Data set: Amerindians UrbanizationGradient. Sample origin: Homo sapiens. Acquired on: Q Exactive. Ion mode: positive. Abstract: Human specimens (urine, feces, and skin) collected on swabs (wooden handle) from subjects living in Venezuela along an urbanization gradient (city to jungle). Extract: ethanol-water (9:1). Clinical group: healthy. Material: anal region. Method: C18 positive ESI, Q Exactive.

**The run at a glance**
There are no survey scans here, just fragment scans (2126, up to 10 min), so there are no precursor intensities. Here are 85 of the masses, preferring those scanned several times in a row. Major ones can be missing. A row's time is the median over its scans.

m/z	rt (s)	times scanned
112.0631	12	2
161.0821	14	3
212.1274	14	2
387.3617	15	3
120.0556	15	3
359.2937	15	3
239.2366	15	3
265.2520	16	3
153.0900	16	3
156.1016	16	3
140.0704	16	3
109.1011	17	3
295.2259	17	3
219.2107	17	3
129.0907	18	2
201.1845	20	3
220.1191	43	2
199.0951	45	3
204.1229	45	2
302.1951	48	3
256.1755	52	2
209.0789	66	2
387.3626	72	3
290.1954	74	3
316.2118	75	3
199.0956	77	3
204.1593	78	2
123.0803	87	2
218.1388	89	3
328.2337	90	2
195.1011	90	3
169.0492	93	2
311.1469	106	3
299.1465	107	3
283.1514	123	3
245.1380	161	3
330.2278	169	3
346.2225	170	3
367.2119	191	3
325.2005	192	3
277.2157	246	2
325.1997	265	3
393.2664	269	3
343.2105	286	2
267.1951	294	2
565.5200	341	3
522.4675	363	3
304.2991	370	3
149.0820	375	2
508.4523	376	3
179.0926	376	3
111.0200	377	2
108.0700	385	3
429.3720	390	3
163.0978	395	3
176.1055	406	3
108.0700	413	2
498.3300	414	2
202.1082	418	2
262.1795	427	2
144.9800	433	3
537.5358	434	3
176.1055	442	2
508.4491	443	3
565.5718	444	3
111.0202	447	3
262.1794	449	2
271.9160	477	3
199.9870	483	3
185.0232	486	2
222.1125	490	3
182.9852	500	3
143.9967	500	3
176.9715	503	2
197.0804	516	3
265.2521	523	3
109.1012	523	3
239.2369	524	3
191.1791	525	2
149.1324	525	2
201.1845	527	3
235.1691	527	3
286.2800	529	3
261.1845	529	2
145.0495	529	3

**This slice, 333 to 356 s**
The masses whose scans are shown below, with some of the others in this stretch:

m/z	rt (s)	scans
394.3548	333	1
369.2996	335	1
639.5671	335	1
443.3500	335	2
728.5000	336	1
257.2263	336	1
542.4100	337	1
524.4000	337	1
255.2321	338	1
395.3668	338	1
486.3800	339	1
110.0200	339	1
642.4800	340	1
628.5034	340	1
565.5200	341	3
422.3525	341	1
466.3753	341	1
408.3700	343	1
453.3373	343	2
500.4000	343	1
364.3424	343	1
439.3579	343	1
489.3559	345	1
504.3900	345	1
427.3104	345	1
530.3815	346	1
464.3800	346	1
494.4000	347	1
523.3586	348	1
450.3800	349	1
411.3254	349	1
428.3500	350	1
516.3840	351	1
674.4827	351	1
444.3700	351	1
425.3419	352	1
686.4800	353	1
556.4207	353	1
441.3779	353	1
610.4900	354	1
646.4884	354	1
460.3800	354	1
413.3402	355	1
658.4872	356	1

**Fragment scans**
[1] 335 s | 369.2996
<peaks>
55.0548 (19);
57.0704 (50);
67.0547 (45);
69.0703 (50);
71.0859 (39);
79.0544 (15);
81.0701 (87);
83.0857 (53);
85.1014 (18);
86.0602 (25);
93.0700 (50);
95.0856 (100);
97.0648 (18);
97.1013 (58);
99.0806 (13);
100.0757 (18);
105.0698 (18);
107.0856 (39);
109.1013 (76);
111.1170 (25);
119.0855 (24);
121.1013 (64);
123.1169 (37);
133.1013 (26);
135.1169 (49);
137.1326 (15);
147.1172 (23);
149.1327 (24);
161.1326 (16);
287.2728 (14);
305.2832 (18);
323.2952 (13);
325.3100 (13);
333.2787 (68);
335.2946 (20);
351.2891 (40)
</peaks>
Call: Ion formula C22H41O4+; adduct and structure open. Confidence 0.99.
Annotated peaks: 351.2891 C22H39O3+; 333.2787 C22H37O2+; 325.3100 C21H41O2+; 323.2952 C21H39O2+; 305.2832 C21H37O+; 287.2728 C21H35+; 161.1326 C12H17+; 149.1327 C11H17+; 147.1172 C11H15+; 137.1326 C10H17+; 135.1169 C10H15+; 123.1169 C9H15+; 119.0855 C9H11+; 111.1170 C8H15+; 109.1013 C8H13+; 107.0856 C8H11+; 105.0698 C8H9+; 99.0806 C6H11O+; 97.1013 C7H13+; 97.0648 C6H9O+; 95.0856 C7H11+; 93.0700 C7H9+; 85.1014 C6H13+; 83.0857 C6H11+; 81.0701 C6H9+; 79.0544 C6H7+; 71.0859 C5H11+; 69.0703 C5H9+; 67.0547 C5H7+; 57.0704 C4H9+; 55.0548 C4H7+

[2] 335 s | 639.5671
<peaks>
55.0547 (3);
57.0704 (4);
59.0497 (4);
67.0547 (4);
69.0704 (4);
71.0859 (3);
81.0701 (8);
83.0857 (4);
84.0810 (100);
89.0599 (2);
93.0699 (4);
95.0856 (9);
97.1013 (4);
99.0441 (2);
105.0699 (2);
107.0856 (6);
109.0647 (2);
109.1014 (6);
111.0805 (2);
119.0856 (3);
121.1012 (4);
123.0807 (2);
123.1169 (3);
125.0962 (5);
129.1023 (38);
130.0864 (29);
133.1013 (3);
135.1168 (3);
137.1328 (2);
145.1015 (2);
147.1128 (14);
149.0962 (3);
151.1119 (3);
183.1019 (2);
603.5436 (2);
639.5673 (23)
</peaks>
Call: Ion formula C38H75N2O5+; adduct and structure open. Confidence 0.93.
Annotated peaks: 639.5673 C38H75N2O5+ (precursor); 147.1128 C6H15N2O2+; 130.0864 C6H12NO2+; 129.1023 C6H13N2O+; 109.1014 C8H13+; 107.0856 C8H11+; 97.1013 C7H13+; 95.0856 C7H11+; 93.0699 C7H9+; 84.0810 C5H10N+; 81.0701 C6H9+; 69.0704 C5H9+

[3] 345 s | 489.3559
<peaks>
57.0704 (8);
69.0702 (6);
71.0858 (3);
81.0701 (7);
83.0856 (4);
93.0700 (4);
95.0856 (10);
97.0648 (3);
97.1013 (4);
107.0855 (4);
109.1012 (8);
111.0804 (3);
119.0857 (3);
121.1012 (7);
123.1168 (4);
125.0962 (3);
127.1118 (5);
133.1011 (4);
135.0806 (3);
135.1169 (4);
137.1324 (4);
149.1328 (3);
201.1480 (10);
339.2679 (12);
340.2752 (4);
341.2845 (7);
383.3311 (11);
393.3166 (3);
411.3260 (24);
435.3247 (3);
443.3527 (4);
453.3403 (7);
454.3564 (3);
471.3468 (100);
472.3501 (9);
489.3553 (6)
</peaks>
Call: Best ion formula, uncertain: C30H49O5+. Confidence 0.59.
Annotated peaks: 489.3553 C30H49O5+ (precursor); 471.3468 C30H47O4+; 411.3260 C28H43O2+; 383.3311 C27H43O+; 341.2845 C24H37O+; 339.2679 C24H35O+; 201.1480 C11H21O3+; 127.1118 C8H15O+; 123.1168 C9H15+; 109.1012 C8H13+; 107.0855 C8H11+; 95.0856 C7H11+; 83.0856 C6H11+; 81.0701 C6H9+; 69.0702 C5H9+; 57.0704 C4H9+

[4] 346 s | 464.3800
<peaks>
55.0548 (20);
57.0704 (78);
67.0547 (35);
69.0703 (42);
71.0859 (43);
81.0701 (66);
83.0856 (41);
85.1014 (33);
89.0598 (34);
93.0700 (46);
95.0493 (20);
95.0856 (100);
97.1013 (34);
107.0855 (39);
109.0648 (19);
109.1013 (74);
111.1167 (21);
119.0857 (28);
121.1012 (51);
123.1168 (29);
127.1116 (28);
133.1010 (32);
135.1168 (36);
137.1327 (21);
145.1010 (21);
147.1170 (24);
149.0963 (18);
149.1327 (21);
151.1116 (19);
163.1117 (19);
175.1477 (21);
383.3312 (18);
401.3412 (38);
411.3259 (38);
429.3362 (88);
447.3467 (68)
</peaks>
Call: By mass alone: 149.1327 C11H17+, 147.1170 C11H15+, 145.1010 C11H13+, 137.1327 C10H17+, 135.1168 C10H15+, 123.1168 C9H15+, 119.0857 C9H11+, 111.1167 C8H15+, 109.1013 C8H13+, 107.0855 C8H11+, 97.1013 C7H13+, 95.0856 C7H11+, 93.0700 C7H9+, 89.0598 C4H9O2+, 85.1014 C6H13+, 83.0856 C6H11+, 81.0701 C6H9+, 71.0859 C5H11+, 69.0703 C5H9+, 67.0547 C5H7+, 57.0704 C4H9+, 55.0548 C4H7+.

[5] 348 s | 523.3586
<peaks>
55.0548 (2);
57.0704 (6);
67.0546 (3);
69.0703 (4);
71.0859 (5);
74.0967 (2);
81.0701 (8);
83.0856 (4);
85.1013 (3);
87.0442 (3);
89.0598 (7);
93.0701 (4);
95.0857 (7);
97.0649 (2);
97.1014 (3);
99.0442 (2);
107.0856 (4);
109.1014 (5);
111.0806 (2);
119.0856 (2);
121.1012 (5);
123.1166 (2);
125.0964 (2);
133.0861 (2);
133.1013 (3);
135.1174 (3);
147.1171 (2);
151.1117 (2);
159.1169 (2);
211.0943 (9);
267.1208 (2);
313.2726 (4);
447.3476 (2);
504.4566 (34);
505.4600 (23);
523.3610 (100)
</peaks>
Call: Ion formula C28H52NaO7+; adduct and structure open. Confidence 0.92. Likely class: Glycerolipids. This scan alone may not settle the call.
Annotated peaks: 523.3610 C28H52NaO7+ (precursor); 313.2726 C19H37O3+; 267.1208 C12H20NaO5+; 211.0943 C9H16NaO4+; 159.1169 C12H15+; 151.1117 C10H15O+; 147.1171 C11H15+; 135.1174 C10H15+; 123.1166 C9H15+; 119.0856 C9H11+; 111.0806 C7H11O+; 109.1014 C8H13+; 107.0856 C8H11+; 99.0442 C5H7O2+; 97.1014 C7H13+; 97.0649 C6H9O+; 95.0857 C7H11+; 93.0701 C7H9+; 87.0442 C4H7O2+; 85.1013 C6H13+; 83.0856 C6H11+; 81.0701 C6H9+; 71.0859 C5H11+; 69.0703 C5H9+; 67.0546 C5H7+; 57.0704 C4H9+; 55.0548 C4H7+

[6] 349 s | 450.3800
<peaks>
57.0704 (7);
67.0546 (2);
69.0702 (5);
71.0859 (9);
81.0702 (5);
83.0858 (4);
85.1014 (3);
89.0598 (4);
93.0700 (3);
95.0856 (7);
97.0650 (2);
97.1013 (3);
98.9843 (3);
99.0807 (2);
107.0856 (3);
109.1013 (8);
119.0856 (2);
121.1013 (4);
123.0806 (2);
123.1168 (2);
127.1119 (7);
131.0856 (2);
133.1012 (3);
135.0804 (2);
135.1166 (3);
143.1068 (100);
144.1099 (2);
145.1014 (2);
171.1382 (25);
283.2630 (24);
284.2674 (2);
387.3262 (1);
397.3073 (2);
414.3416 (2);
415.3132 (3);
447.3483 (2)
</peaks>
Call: Best ion formula, uncertain: C24H52NO6+. Confidence 0.59.
Possible structures for C24H48O6 [M+NH4]+ (probability): 2-[2-[2-(2-decoxyethoxy)ethoxy]ethoxy]ethyl hexanoate, CCCCCCCCCCOCCOCCOCCOCCOC(=O)CCCCC: 0.38; none of these: 0.62
Annotated peaks: 171.1382 C10H19O2+; 143.1068 C8H15O2+; 127.1119 C8H15O+; 109.1013 C8H13+; 95.0856 C7H11+; 81.0702 C6H9+; 71.0859 C5H11+; 69.0702 C5H9+; 57.0704 C4H9+

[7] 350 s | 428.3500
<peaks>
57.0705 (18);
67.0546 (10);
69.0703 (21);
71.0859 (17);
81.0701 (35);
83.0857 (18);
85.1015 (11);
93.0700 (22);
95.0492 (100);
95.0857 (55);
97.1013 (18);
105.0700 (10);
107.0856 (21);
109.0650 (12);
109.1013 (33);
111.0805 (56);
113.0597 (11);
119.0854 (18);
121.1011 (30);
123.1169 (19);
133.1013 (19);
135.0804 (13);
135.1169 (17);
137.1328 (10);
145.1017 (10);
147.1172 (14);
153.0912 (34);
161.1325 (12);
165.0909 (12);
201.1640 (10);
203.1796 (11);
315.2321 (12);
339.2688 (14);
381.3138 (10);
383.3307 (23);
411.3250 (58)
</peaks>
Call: Best ion formula, uncertain: C26H47NNaO2+. This ion alone may not settle the call. Confidence 0.73.
Annotated peaks: 411.3250 C26H44NaO2+; 383.3307 C25H44NaO+; 381.3138 C25H42NaO+; 203.1796 C15H23+; 201.1640 C15H21+; 165.0909 C10H13O2+; 161.1325 C12H17+; 153.0912 C9H13O2+; 147.1172 C11H15+; 145.1017 C11H13+; 137.1328 C10H17+; 135.1169 C10H15+; 123.1169 C9H15+; 119.0854 C9H11+; 113.0597 C6H9O2+; 111.0805 C7H11O+; 109.1013 C8H13+; 109.0650 C7H9O+; 107.0856 C8H11+; 105.0700 C8H9+; 97.1013 C7H13+; 95.0857 C7H11+; 95.0492 C6H7O+; 93.0700 C7H9+; 85.1015 C6H13+; 83.0857 C6H11+; 81.0701 C6H9+; 71.0859 C5H11+; 69.0703 C5H9+; 67.0546 C5H7+; 57.0705 C4H9+

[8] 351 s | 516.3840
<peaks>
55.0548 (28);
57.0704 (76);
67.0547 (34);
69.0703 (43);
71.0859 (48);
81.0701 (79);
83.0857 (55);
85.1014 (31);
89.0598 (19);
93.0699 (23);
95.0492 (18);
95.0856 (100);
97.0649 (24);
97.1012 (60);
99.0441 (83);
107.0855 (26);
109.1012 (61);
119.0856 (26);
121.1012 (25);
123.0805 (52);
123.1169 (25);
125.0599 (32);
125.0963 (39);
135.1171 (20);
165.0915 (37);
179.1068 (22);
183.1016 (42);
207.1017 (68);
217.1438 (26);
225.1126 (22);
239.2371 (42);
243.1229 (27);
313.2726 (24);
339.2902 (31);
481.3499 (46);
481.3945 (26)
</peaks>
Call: Likely formula C28H50O7 ([M+NH4]+, ion C28H54NO7+). Confidence 0.81.
Annotated peaks: 481.3499 C28H49O6+; 339.2902 C21H39O3+; 313.2726 C19H37O3+; 243.1229 C12H19O5+; 239.2371 C16H31O+; 225.1126 C12H17O4+; 217.1438 C11H21O4+; 207.1017 C12H15O3+; 183.1016 C10H15O3+; 179.1068 C11H15O2+; 165.0915 C10H13O2+; 135.1171 C10H15+; 125.0599 C7H9O2+; 123.1169 C9H15+; 119.0856 C9H11+; 109.1012 C8H13+; 107.0855 C8H11+; 99.0441 C5H7O2+; 97.1012 C7H13+; 97.0649 C6H9O+; 95.0856 C7H11+; 95.0492 C6H7O+; 93.0699 C7H9+; 85.1014 C6H13+; 83.0857 C6H11+; 81.0701 C6H9+; 71.0859 C5H11+; 69.0703 C5H9+; 67.0547 C5H7+; 57.0704 C4H9+; 55.0548 C4H7+

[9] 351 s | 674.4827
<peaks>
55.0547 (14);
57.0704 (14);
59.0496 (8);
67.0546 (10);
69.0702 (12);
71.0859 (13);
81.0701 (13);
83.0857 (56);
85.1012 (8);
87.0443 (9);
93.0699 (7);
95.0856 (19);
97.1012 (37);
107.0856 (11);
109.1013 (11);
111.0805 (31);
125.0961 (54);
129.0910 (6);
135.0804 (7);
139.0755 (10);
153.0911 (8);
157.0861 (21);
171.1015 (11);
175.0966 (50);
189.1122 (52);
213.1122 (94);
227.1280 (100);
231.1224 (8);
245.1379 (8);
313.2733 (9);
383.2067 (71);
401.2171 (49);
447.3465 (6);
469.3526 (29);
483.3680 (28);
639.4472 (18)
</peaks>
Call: Best ion formula, uncertain: C36H68NO10+.
Annotated peaks: 639.4472 C36H63O9+; 483.3680 C28H51O6+; 469.3526 C27H49O6+; 401.2171 C20H33O8+; 313.2733 C19H37O3+; 245.1379 C12H21O5+; 231.1224 C11H19O5+; 227.1280 C12H19O4+; 213.1122 C11H17O4+; 189.1122 C9H17O4+; 175.0966 C8H15O4+; 171.1015 C9H15O3+; 157.0861 C8H13O3+; 153.0911 C9H13O2+; 139.0755 C8H11O2+; 129.0910 C7H13O2+; 111.0805 C7H11O+; 109.1013 C8H13+; 107.0856 C8H11+; 97.1012 C7H13+; 95.0856 C7H11+; 93.0699 C7H9+; 87.0443 C4H7O2+; 85.1012 C6H13+; 83.0857 C6H11+; 81.0701 C6H9+; 71.0859 C5H11+; 69.0702 C5H9+; 67.0546 C5H7+; 59.0496 C3H7O+; 57.0704 C4H9+; 55.0547 C4H7+

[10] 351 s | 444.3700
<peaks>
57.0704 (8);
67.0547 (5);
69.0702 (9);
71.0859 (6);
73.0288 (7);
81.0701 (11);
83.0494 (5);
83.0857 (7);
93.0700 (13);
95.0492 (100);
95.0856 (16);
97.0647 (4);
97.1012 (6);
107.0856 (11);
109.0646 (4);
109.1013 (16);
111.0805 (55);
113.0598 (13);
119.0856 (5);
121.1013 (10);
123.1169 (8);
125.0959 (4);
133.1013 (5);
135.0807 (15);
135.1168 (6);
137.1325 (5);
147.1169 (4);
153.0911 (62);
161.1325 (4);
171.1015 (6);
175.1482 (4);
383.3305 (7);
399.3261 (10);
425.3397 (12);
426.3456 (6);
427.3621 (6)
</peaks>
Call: Best ion formula, uncertain: C25H50NO5+. Confidence 0.69.
Annotated peaks: 171.1015 C9H15O3+; 153.0911 C9H13O2+; 137.1325 C10H17+; 135.1168 C10H15+; 123.1169 C9H15+; 119.0856 C9H11+; 113.0598 C6H9O2+; 111.0805 C7H11O+; 109.1013 C8H13+; 109.0646 C7H9O+; 107.0856 C8H11+; 97.1012 C7H13+; 95.0856 C7H11+; 95.0492 C6H7O+; 93.0700 C7H9+; 83.0857 C6H11+; 83.0494 C5H7O+; 81.0701 C6H9+; 73.0288 C3H5O2+; 71.0859 C5H11+; 69.0702 C5H9+; 67.0547 C5H7+; 57.0704 C4H9+

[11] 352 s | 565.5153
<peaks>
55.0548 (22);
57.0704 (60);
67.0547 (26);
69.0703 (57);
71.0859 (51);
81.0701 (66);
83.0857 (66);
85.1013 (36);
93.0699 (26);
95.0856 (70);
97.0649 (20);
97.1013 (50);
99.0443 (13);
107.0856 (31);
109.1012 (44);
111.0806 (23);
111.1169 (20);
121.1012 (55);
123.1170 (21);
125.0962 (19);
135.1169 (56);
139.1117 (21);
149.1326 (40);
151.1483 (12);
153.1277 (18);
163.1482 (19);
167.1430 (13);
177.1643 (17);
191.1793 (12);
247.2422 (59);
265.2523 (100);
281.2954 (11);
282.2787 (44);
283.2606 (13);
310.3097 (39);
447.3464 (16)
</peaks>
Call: Ion formula C36H69O4+; adduct and structure open. Confidence 0.98.
Annotated peaks: 265.2523 C18H33O+; 247.2422 C18H31+; 191.1793 C14H23+; 177.1643 C13H21+; 167.1430 C11H19O+; 163.1482 C12H19+; 153.1277 C10H17O+; 151.1483 C11H19+; 149.1326 C11H17+; 139.1117 C9H15O+; 135.1169 C10H15+; 123.1170 C9H15+; 111.1169 C8H15+; 111.0806 C7H11O+; 109.1012 C8H13+; 107.0856 C8H11+; 99.0443 C5H7O2+; 97.1013 C7H13+; 97.0649 C6H9O+; 95.0856 C7H11+; 93.0699 C7H9+; 85.1013 C6H13+; 83.0857 C6H11+; 81.0701 C6H9+; 71.0859 C5H11+; 69.0703 C5H9+; 67.0547 C5H7+; 57.0704 C4H9+; 55.0548 C4H7+

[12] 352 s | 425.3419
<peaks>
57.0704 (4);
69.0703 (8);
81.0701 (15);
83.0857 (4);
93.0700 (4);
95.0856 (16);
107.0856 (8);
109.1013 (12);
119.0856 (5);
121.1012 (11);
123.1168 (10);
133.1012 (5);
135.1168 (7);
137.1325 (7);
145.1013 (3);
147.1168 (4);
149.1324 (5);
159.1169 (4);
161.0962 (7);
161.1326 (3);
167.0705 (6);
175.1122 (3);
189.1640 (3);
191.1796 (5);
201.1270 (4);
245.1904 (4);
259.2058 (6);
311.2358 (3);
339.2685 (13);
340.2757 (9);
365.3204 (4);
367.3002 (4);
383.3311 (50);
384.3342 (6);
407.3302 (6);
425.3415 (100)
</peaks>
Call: Ion formula C29H45O2+; adduct and structure open. Confidence 0.92. Likely class: Steroids and steroid derivatives. This scan alone may not settle the call.
Annotated peaks: 425.3415 C29H45O2+ (precursor); 407.3302 C29H43O+; 383.3311 C27H43O+; 367.3002 C26H39O+; 365.3204 C27H41+; 340.2757 C24H36O+•; 339.2685 C24H35O+; 311.2358 C22H31O+; 259.2058 C18H27O+; 245.1904 C17H25O+; 201.1270 C14H17O+; 191.1796 C14H23+; 189.1640 C14H21+; 175.1122 C12H15O+; 161.1326 C12H17+; 161.0962 C11H13O+; 159.1169 C12H15+; 149.1324 C11H17+; 147.1168 C11H15+; 145.1013 C11H13+; 137.1325 C10H17+; 135.1168 C10H15+; 123.1168 C9H15+; 119.0856 C9H11+; 109.1013 C8H13+; 107.0856 C8H11+; 95.0856 C7H11+; 93.0700 C7H9+; 83.0857 C6H11+; 81.0701 C6H9+; 69.0703 C5H9+; 57.0704 C4H9+

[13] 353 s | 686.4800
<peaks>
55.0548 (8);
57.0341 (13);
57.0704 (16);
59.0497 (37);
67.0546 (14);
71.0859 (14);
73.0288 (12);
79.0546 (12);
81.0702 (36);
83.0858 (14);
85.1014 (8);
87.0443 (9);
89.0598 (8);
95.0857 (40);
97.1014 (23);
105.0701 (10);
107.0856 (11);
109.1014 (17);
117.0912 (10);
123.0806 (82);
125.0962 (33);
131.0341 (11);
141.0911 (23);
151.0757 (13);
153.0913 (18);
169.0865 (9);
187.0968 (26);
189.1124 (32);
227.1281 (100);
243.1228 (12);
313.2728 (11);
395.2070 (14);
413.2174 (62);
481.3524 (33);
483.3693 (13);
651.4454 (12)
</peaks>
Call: Best ion formula, uncertain: C37H68NO10+.
Annotated peaks: 651.4454 C37H63O9+; 483.3693 C28H51O6+; 481.3524 C28H49O6+; 413.2174 C21H33O8+; 313.2728 C19H37O3+; 243.1228 C12H19O5+; 227.1281 C12H19O4+; 189.1124 C9H17O4+; 187.0968 C9H15O4+; 169.0865 C9H13O3+; 153.0913 C9H13O2+; 151.0757 C9H11O2+; 141.0911 C8H13O2+; 131.0341 C5H7O4+; 117.0912 C6H13O2+; 109.1014 C8H13+; 107.0856 C8H11+; 105.0701 C8H9+; 97.1014 C7H13+; 95.0857 C7H11+; 87.0443 C4H7O2+; 85.1014 C6H13+; 83.0858 C6H11+; 81.0702 C6H9+; 79.0546 C6H7+; 73.0288 C3H5O2+; 71.0859 C5H11+; 67.0546 C5H7+; 59.0497 C3H7O+; 57.0704 C4H9+; 57.0341 C3H5O+; 55.0548 C4H7+

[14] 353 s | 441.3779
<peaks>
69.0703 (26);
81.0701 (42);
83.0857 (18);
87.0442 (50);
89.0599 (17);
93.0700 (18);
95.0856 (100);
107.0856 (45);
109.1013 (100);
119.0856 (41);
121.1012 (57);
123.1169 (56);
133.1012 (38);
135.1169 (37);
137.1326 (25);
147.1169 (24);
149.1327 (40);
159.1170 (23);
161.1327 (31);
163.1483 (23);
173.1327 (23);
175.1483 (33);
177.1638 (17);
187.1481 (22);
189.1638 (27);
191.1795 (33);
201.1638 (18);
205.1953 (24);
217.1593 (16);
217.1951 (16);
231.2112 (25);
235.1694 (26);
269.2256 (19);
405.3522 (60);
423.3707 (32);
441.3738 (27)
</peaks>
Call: By mass alone: 173.1327 C13H17+, 163.1483 C12H19+, 161.1327 C12H17+, 159.1170 C12H15+, 149.1327 C11H17+, 147.1169 C11H15+, 137.1326 C10H17+, 135.1169 C10H15+, 123.1169 C9H15+, 119.0856 C9H11+, 109.1013 C8H13+, 107.0856 C8H11+, 95.0856 C7H11+, 93.0700 C7H9+, 89.0599 C4H9O2+, 87.0442 C4H7O2+, 83.0857 C6H11+, 81.0701 C6H9+, 69.0703 C5H9+.

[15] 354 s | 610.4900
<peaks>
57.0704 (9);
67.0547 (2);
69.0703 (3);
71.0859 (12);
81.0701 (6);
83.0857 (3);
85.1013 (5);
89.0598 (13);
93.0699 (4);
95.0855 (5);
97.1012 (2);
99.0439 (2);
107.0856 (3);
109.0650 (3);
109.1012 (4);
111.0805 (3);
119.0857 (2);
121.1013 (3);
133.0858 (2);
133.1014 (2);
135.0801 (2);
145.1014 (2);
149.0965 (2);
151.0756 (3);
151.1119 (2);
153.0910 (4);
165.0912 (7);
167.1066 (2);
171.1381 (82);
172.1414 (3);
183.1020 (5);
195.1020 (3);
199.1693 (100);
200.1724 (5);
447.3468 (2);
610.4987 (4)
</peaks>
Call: Best ion formula, uncertain: C32H68NO9+. Confidence 0.59.
Possible structures for C32H64O9 [M+NH4]+ (probability): CCCCCCCCCC(=O)OCCOCCOCCOCCOCCOCCOCCOCCCCCCCC: 0.29; CCCCCCCCCCOCCOCCOCCOCCOCCOCCOCCOC(=O)CCCCCCC: 0.18; none of these: 0.53
Annotated peaks: 199.1693 C12H23O2+; 183.1020 C10H15O3+; 171.1381 C10H19O2+; 165.0912 C10H13O2+; 109.1012 C8H13+; 95.0855 C7H11+; 85.1013 C6H13+; 81.0701 C6H9+; 71.0859 C5H11+; 57.0704 C4H9+

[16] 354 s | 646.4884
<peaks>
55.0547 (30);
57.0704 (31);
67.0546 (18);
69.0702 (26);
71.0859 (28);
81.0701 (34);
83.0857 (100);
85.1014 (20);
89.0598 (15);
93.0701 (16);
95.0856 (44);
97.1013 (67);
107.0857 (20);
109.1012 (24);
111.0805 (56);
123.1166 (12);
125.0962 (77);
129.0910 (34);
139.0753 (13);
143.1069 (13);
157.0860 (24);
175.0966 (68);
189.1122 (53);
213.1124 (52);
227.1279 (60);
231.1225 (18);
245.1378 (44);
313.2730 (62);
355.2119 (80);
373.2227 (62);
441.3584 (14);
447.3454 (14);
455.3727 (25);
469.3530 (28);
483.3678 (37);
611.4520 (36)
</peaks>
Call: Best ion formula, uncertain: C35H68NO9+.
Annotated peaks: 611.4520 C35H63O8+; 483.3678 C28H51O6+; 469.3530 C27H49O6+; 455.3727 C27H51O5+; 441.3584 C26H49O5+; 373.2227 C19H33O7+; 355.2119 C19H31O6+; 313.2730 C19H37O3+; 245.1378 C12H21O5+; 231.1225 C11H19O5+; 227.1279 C12H19O4+; 213.1124 C11H17O4+; 189.1122 C9H17O4+; 175.0966 C8H15O4+; 157.0860 C8H13O3+; 143.1069 C8H15O2+; 139.0753 C8H11O2+; 129.0910 C7H13O2+; 123.1166 C9H15+; 111.0805 C7H11O+; 109.1012 C8H13+; 107.0857 C8H11+; 97.1013 C7H13+; 95.0856 C7H11+; 93.0701 C7H9+; 85.1014 C6H13+; 83.0857 C6H11+; 81.0701 C6H9+; 71.0859 C5H11+; 69.0702 C5H9+; 67.0546 C5H7+; 57.0704 C4H9+; 55.0547 C4H7+

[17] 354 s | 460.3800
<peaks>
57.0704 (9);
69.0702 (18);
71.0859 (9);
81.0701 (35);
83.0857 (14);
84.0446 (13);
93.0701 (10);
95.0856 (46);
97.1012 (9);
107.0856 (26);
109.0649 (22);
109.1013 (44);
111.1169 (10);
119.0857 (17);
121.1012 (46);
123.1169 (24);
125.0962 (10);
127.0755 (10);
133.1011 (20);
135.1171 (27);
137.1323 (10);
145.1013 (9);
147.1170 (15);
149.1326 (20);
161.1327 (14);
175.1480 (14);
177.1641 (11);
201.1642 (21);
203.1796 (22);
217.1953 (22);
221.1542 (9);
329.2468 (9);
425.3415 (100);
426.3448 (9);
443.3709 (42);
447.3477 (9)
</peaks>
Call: Best ion formula, uncertain: C29H50NO3+. Confidence 0.77.
Annotated peaks: 425.3415 C29H45O2+; 329.2468 C22H33O2+; 221.1542 C14H21O2+; 217.1953 C16H25+; 203.1796 C15H23+; 201.1642 C15H21+; 177.1641 C13H21+; 175.1480 C13H19+; 161.1327 C12H17+; 149.1326 C11H17+; 147.1170 C11H15+; 145.1013 C11H13+; 137.1323 C10H17+; 135.1171 C10H15+; 127.0755 C7H11O2+; 123.1169 C9H15+; 119.0857 C9H11+; 111.1169 C8H15+; 109.1013 C8H13+; 109.0649 C7H9O+; 107.0856 C8H11+; 97.1012 C7H13+; 95.0856 C7H11+; 93.0701 C7H9+; 83.0857 C6H11+; 81.0701 C6H9+; 71.0859 C5H11+; 69.0702 C5H9+; 57.0704 C4H9+

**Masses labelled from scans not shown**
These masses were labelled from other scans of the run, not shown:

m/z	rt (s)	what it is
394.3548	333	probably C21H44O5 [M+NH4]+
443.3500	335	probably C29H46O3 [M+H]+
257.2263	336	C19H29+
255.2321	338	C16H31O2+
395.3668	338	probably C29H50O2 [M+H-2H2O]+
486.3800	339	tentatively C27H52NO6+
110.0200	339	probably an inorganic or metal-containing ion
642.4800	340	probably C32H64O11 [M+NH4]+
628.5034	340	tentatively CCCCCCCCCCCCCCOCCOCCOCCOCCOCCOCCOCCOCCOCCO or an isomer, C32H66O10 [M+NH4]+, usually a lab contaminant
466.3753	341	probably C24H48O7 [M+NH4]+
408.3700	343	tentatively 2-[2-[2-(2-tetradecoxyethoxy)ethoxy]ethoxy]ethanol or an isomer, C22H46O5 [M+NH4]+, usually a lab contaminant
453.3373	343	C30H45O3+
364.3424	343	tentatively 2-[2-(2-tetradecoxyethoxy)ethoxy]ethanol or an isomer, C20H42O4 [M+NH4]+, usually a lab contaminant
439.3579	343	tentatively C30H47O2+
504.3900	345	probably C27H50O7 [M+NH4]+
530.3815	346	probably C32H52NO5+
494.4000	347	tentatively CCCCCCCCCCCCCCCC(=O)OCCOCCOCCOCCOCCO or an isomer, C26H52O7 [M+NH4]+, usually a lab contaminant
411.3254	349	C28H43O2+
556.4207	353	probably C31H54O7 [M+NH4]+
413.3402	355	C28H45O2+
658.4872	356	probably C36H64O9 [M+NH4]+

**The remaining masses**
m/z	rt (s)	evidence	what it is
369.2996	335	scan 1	C22H41O4+
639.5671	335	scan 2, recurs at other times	C38H75N2O5+ (perhaps background, or a peak's tail)
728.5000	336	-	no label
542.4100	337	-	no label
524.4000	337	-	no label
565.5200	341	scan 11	C36H69O4+
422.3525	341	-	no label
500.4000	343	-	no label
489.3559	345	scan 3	tentatively C30H49O5+
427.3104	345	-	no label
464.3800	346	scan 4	no label
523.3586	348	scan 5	probably C28H52NaO7+
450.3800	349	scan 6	tentatively C24H52NO6+
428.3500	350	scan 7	tentatively C26H47NNaO2+
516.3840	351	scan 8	probably C28H50O7 [M+NH4]+
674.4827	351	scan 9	tentatively C36H68NO10+
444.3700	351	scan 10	tentatively C25H50NO5+
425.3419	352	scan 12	probably C29H45O2+
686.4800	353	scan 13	tentatively C37H68NO10+
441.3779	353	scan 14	no label
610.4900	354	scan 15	tentatively C32H68NO9+
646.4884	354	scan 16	tentatively C35H68NO9+
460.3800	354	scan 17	tentatively C29H50NO3+